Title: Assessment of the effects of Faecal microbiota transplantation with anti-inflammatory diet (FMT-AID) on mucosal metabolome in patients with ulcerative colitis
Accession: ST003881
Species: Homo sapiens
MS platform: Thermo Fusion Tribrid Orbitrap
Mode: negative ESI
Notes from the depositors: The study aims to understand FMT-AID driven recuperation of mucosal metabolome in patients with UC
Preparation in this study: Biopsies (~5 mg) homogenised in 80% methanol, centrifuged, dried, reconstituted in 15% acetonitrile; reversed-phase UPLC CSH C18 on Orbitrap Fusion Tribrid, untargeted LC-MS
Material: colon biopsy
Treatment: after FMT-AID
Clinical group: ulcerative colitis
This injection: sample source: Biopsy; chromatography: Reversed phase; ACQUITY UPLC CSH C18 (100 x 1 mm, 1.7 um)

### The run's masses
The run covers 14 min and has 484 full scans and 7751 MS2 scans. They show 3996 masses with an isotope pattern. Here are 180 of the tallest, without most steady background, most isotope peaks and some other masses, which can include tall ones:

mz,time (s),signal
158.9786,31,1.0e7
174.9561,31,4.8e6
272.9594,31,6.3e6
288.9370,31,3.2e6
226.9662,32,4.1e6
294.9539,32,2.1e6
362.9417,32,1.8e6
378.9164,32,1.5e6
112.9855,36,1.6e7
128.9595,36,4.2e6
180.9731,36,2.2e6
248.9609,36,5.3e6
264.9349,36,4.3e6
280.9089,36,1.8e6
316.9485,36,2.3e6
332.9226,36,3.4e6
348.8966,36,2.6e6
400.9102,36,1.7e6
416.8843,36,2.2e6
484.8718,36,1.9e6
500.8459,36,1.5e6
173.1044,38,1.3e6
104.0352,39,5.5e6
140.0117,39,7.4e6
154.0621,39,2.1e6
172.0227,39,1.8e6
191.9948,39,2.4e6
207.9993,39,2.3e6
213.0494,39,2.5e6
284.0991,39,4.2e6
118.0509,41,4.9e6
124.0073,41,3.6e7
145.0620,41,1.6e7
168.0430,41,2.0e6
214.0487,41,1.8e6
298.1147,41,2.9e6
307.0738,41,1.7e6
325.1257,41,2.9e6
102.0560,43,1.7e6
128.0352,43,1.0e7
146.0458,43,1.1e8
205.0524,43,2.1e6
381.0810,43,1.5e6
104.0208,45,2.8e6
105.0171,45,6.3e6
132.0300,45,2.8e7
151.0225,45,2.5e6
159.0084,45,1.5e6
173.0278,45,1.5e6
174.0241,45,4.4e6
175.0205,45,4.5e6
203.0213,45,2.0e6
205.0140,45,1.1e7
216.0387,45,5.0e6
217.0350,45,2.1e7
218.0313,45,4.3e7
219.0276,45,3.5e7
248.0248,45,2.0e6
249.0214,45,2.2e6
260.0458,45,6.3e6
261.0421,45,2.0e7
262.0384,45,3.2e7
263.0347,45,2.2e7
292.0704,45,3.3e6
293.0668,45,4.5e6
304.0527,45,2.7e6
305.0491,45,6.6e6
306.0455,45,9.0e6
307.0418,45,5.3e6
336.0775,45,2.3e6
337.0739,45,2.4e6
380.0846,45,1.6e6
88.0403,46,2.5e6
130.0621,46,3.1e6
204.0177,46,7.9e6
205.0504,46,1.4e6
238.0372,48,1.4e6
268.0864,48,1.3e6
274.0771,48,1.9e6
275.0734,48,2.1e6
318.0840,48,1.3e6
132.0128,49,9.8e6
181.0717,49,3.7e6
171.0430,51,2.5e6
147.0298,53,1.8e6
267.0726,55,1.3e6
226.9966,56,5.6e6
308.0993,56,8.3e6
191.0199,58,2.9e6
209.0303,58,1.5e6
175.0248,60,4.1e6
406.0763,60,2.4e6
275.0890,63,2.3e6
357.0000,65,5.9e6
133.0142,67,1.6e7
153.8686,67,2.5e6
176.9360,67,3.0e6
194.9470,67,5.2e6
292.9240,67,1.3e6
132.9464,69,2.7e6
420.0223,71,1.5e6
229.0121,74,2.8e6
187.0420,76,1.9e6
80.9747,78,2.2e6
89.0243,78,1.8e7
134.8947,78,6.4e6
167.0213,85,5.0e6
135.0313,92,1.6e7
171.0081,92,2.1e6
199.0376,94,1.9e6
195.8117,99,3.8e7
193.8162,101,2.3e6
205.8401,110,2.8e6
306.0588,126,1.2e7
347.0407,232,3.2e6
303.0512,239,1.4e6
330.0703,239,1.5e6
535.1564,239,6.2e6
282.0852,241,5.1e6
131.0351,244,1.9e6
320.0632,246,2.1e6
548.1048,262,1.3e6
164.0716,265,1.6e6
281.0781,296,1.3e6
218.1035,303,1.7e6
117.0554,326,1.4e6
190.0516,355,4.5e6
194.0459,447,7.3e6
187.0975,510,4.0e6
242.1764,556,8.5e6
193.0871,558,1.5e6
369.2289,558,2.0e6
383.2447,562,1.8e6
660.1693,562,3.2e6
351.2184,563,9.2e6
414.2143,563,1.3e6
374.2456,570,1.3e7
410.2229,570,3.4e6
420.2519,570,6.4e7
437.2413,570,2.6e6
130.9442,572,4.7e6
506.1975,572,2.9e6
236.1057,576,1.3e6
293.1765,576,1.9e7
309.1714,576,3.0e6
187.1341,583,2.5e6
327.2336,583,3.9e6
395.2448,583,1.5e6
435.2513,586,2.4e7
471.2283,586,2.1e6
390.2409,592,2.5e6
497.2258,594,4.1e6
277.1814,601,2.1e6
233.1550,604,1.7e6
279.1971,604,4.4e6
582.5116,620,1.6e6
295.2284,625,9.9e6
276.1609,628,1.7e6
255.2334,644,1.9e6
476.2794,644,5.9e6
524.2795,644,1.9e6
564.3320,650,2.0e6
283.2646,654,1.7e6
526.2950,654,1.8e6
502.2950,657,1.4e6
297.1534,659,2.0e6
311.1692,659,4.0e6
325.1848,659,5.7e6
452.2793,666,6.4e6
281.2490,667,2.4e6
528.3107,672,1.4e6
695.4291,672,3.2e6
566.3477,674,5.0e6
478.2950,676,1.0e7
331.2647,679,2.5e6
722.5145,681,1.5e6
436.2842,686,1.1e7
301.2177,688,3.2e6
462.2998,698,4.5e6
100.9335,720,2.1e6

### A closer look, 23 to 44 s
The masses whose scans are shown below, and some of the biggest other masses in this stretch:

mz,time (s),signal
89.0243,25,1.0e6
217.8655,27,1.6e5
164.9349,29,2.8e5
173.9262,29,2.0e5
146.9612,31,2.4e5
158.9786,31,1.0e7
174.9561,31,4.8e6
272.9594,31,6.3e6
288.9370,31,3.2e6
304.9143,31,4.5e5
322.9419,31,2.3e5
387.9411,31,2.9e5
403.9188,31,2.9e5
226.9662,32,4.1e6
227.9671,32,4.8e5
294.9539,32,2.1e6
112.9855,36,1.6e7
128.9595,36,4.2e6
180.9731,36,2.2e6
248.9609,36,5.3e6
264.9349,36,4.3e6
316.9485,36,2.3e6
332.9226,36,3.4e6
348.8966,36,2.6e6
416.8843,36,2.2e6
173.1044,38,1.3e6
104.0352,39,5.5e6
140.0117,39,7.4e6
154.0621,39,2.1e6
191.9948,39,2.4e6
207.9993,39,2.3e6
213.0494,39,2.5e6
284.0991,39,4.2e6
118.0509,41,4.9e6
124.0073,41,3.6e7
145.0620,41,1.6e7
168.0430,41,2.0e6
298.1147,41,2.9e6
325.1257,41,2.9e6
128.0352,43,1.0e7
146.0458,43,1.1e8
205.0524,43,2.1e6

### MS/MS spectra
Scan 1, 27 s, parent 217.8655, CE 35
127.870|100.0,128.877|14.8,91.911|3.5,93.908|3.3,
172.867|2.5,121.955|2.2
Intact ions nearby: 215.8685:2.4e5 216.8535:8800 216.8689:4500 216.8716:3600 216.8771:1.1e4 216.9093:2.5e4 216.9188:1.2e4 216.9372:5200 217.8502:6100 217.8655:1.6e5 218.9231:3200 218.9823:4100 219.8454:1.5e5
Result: Likely inorganic or metal-containing ion. Confidence 0.80.

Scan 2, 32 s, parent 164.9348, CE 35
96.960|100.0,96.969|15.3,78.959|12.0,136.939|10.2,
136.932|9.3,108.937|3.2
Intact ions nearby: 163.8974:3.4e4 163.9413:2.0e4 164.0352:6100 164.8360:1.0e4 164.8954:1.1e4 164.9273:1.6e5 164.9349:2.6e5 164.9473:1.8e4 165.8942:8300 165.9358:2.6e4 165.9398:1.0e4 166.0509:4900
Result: Likely inorganic or metal-containing ion. Confidence 0.80.

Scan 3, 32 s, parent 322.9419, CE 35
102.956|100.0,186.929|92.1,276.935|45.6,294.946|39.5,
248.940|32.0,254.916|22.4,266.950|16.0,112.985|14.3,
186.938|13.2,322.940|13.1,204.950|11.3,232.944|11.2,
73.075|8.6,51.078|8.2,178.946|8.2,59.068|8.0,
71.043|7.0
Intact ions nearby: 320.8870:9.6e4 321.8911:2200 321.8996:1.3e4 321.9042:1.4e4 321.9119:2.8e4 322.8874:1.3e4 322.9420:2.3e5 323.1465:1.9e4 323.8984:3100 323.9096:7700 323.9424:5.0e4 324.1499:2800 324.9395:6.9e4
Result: Likely inorganic or metal-containing ion. Confidence 0.80.

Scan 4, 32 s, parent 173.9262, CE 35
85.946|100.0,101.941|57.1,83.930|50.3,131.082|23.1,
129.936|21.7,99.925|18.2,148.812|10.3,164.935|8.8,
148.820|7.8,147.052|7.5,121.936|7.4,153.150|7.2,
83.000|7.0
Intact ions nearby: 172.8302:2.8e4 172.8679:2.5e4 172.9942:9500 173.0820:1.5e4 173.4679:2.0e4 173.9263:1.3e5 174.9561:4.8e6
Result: Likely inorganic or metal-containing ion. Confidence 0.80.

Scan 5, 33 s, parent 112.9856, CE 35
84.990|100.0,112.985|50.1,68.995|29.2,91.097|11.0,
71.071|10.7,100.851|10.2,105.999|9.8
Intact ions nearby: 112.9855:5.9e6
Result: Likely formula C2HF3O2 ([M-H]-, ion C2F3O2-). This scan alone may not settle the call. Confidence 0.89.
Structure candidates for C2HF3O2 [M-H]-, most likely first:
  Trifluoroacetic acid, O=C(O)C(F)(F)F 37%
  2,2-difluoro-2-hydroxyacetyl fluoride, O=C(F)C(O)(F)F 16%
  fluoro 2,2-difluoroacetate, O=C(OF)C(F)F 6%
  other 41%
Assigned peaks:
  112.985 = C2F3O2- precursor
  84.990 = CF3O-
  68.995 = CF3-

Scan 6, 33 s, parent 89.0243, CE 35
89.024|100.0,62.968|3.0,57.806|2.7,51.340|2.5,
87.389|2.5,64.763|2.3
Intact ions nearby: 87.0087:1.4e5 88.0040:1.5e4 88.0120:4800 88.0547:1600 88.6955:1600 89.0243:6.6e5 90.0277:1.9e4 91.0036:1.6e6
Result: Composition C3H5O3-; not identified further. This scan alone may not settle the call.

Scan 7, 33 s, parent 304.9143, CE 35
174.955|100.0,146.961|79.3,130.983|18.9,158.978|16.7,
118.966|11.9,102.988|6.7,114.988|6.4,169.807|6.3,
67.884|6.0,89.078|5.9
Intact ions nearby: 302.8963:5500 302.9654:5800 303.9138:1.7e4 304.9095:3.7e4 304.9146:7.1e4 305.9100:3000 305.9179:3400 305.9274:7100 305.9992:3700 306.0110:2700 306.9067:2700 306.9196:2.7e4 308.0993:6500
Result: Likely inorganic or metal-containing ion. Confidence 0.80.

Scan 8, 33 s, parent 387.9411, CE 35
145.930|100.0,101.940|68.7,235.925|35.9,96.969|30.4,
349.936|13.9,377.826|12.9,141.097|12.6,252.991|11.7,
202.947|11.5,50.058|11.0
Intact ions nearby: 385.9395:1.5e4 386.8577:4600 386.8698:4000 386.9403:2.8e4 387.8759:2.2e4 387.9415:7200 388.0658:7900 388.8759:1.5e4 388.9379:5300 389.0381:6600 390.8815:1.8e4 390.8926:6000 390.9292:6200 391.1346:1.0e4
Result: Likely inorganic or metal-containing ion. Confidence 0.65. The spectrum may be mixed.

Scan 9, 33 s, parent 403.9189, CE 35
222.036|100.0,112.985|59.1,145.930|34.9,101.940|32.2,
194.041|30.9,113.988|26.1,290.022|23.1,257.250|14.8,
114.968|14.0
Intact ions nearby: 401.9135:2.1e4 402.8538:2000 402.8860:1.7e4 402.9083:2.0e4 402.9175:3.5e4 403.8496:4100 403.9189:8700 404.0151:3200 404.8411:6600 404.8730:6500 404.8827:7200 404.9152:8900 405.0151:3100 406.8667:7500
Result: Likely inorganic or metal-containing ion. This scan alone may not settle the call. Confidence 0.78.

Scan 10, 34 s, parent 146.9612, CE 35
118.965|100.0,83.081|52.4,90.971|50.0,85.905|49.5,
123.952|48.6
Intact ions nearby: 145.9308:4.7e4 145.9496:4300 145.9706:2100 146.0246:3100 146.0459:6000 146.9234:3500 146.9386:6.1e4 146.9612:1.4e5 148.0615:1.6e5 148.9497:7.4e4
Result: Likely inorganic or metal-containing ion. Confidence 0.65.

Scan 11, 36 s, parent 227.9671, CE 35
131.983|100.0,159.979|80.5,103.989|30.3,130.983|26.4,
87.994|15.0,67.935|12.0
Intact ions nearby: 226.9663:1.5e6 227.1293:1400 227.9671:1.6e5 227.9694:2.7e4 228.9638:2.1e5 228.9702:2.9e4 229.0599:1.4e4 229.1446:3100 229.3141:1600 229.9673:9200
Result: Likely inorganic or metal-containing ion. Confidence 0.80.

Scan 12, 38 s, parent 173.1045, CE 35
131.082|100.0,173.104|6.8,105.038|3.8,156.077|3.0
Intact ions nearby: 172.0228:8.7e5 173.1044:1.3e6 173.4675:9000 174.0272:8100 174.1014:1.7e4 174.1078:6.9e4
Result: Composition C6H13N4O2-; not identified further. Confidence 1.00. Class: Carboxylic acids and derivatives.
Assigned peaks:
  173.104 = C6H13N4O2- precursor
  131.082 = C5H11N2O2-

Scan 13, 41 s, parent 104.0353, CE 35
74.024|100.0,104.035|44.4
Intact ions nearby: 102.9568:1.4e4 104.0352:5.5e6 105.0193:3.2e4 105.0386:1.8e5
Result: C3H7NO3, seen as [M-H]-; assigned to SERINE, NC(CO)C(=O)O. Confidence 0.91.
Structure candidates for C3H7NO3 [M-H]-, most likely first:
  SERINE, NC(CO)C(=O)O 91%
  other 9%
Assigned peaks:
  104.035 = C3H6NO3- precursor
  74.024 = C2H4NO2- glycinate

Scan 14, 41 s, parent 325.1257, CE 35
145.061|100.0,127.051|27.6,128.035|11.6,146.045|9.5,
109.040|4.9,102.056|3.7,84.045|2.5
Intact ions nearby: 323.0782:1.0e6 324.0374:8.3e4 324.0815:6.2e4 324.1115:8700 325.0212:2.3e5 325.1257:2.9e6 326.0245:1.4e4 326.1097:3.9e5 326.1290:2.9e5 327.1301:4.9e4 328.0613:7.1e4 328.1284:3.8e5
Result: Formula only (level 4): ion C11H21N2O9-; adduct uncertain.
Assigned peaks:
  146.045 = C5H8NO4-
  145.061 = C5H9N2O3-
  128.035 = C5H6NO3-
  127.051 = C5H7N2O2-
  109.040 = C5H5N2O-

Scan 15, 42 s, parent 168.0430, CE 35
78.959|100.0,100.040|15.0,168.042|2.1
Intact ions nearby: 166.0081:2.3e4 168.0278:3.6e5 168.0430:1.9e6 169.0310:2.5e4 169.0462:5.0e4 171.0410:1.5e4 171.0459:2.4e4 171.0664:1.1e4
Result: Likely formula C4H12NO4P ([M-H]-, ion C4H11NO4P-). Confidence 0.99.
Structure candidates for C4H12NO4P [M-H]-, most likely first:
  Demanyl phosphate, CN(C)CCOP(=O)(O)O 45%
  2-(ethylamino)ethyl dihydrogen phosphate, CCNCCOP(=O)(O)O 6%
  (2-amino-2-methylpropyl) dihydrogen phosphate, CC(C)(N)COP(=O)(O)O 4%
  other 45%
Assigned peaks:
  168.042 = C4H11NO4P- precursor
  78.959 = O3P-

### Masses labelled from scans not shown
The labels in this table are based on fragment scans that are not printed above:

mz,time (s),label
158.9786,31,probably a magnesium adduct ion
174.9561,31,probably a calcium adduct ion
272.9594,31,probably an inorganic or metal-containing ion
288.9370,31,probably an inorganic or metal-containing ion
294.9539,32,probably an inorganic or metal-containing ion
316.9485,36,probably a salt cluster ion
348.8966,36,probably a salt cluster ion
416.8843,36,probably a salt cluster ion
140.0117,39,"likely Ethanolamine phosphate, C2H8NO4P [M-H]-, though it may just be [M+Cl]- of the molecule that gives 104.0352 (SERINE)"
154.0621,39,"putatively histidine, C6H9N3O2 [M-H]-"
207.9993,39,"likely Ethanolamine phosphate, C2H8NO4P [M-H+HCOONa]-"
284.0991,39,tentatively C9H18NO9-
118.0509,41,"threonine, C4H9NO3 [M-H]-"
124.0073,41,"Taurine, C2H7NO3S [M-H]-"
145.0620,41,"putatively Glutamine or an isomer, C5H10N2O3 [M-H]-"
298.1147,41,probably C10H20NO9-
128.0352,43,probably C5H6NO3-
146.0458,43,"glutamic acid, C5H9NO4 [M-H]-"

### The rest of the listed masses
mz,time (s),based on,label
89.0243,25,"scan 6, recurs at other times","probably C3H5O3- (perhaps background, or a peak's tail)"
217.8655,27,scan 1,probably an inorganic or metal-containing ion
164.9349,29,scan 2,probably an inorganic or metal-containing ion
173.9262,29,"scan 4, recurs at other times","probably an inorganic or metal-containing ion (perhaps background, or a peak's tail)"
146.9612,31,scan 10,probably an inorganic or metal-containing ion
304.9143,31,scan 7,probably an inorganic or metal-containing ion
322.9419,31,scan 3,probably an inorganic or metal-containing ion
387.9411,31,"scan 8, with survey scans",probably an isotope peak of 386.9402
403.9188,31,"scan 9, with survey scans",probably an isotope peak of 402.9177
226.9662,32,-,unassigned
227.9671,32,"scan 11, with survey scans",probably an isotope peak of 226.9662
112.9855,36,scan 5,probably C2HF3O2 [M-H]-
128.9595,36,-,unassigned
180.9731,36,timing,probably [M-H+HCOONa]- of the molecule that gives 112.9855 (C2HF3O2)
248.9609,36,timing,probably [2M+Na-2H]- of the molecule that gives 112.9855 (C2HF3O2)
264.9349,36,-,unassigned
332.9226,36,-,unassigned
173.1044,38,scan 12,C6H13N4O2-
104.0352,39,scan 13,"SERINE, C3H7NO3 [M-H]-"
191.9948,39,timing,probably [M-H+HCOONa]- of the molecule that gives 124.0073 (Taurine)
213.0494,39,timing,probably [M-H+HCOONa]- of the molecule that gives 145.0620 (putatively Glutamine or an isomer)
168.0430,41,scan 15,probably C4H12NO4P [M-H]-
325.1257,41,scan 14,C11H21N2O9-
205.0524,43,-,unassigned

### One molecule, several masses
- At 36 s, 3 masses probably come from one molecule, C2HF3O2: 112.9855 [M-H]-, 180.9731 [M-H+HCOONa]- and 248.9609 [2M+Na-2H]-.
- At 41 s, 2 masses probably come from one molecule, Taurine (C2H7NO3S): 124.0073 [M-H]- and 191.9948 [M-H+HCOONa]-.
- At 41 s, 2 masses probably come from one molecule, putatively Glutamine or an isomer (C5H10N2O3): 145.0620 [M-H]- and 213.0494 [M-H+HCOONa]-.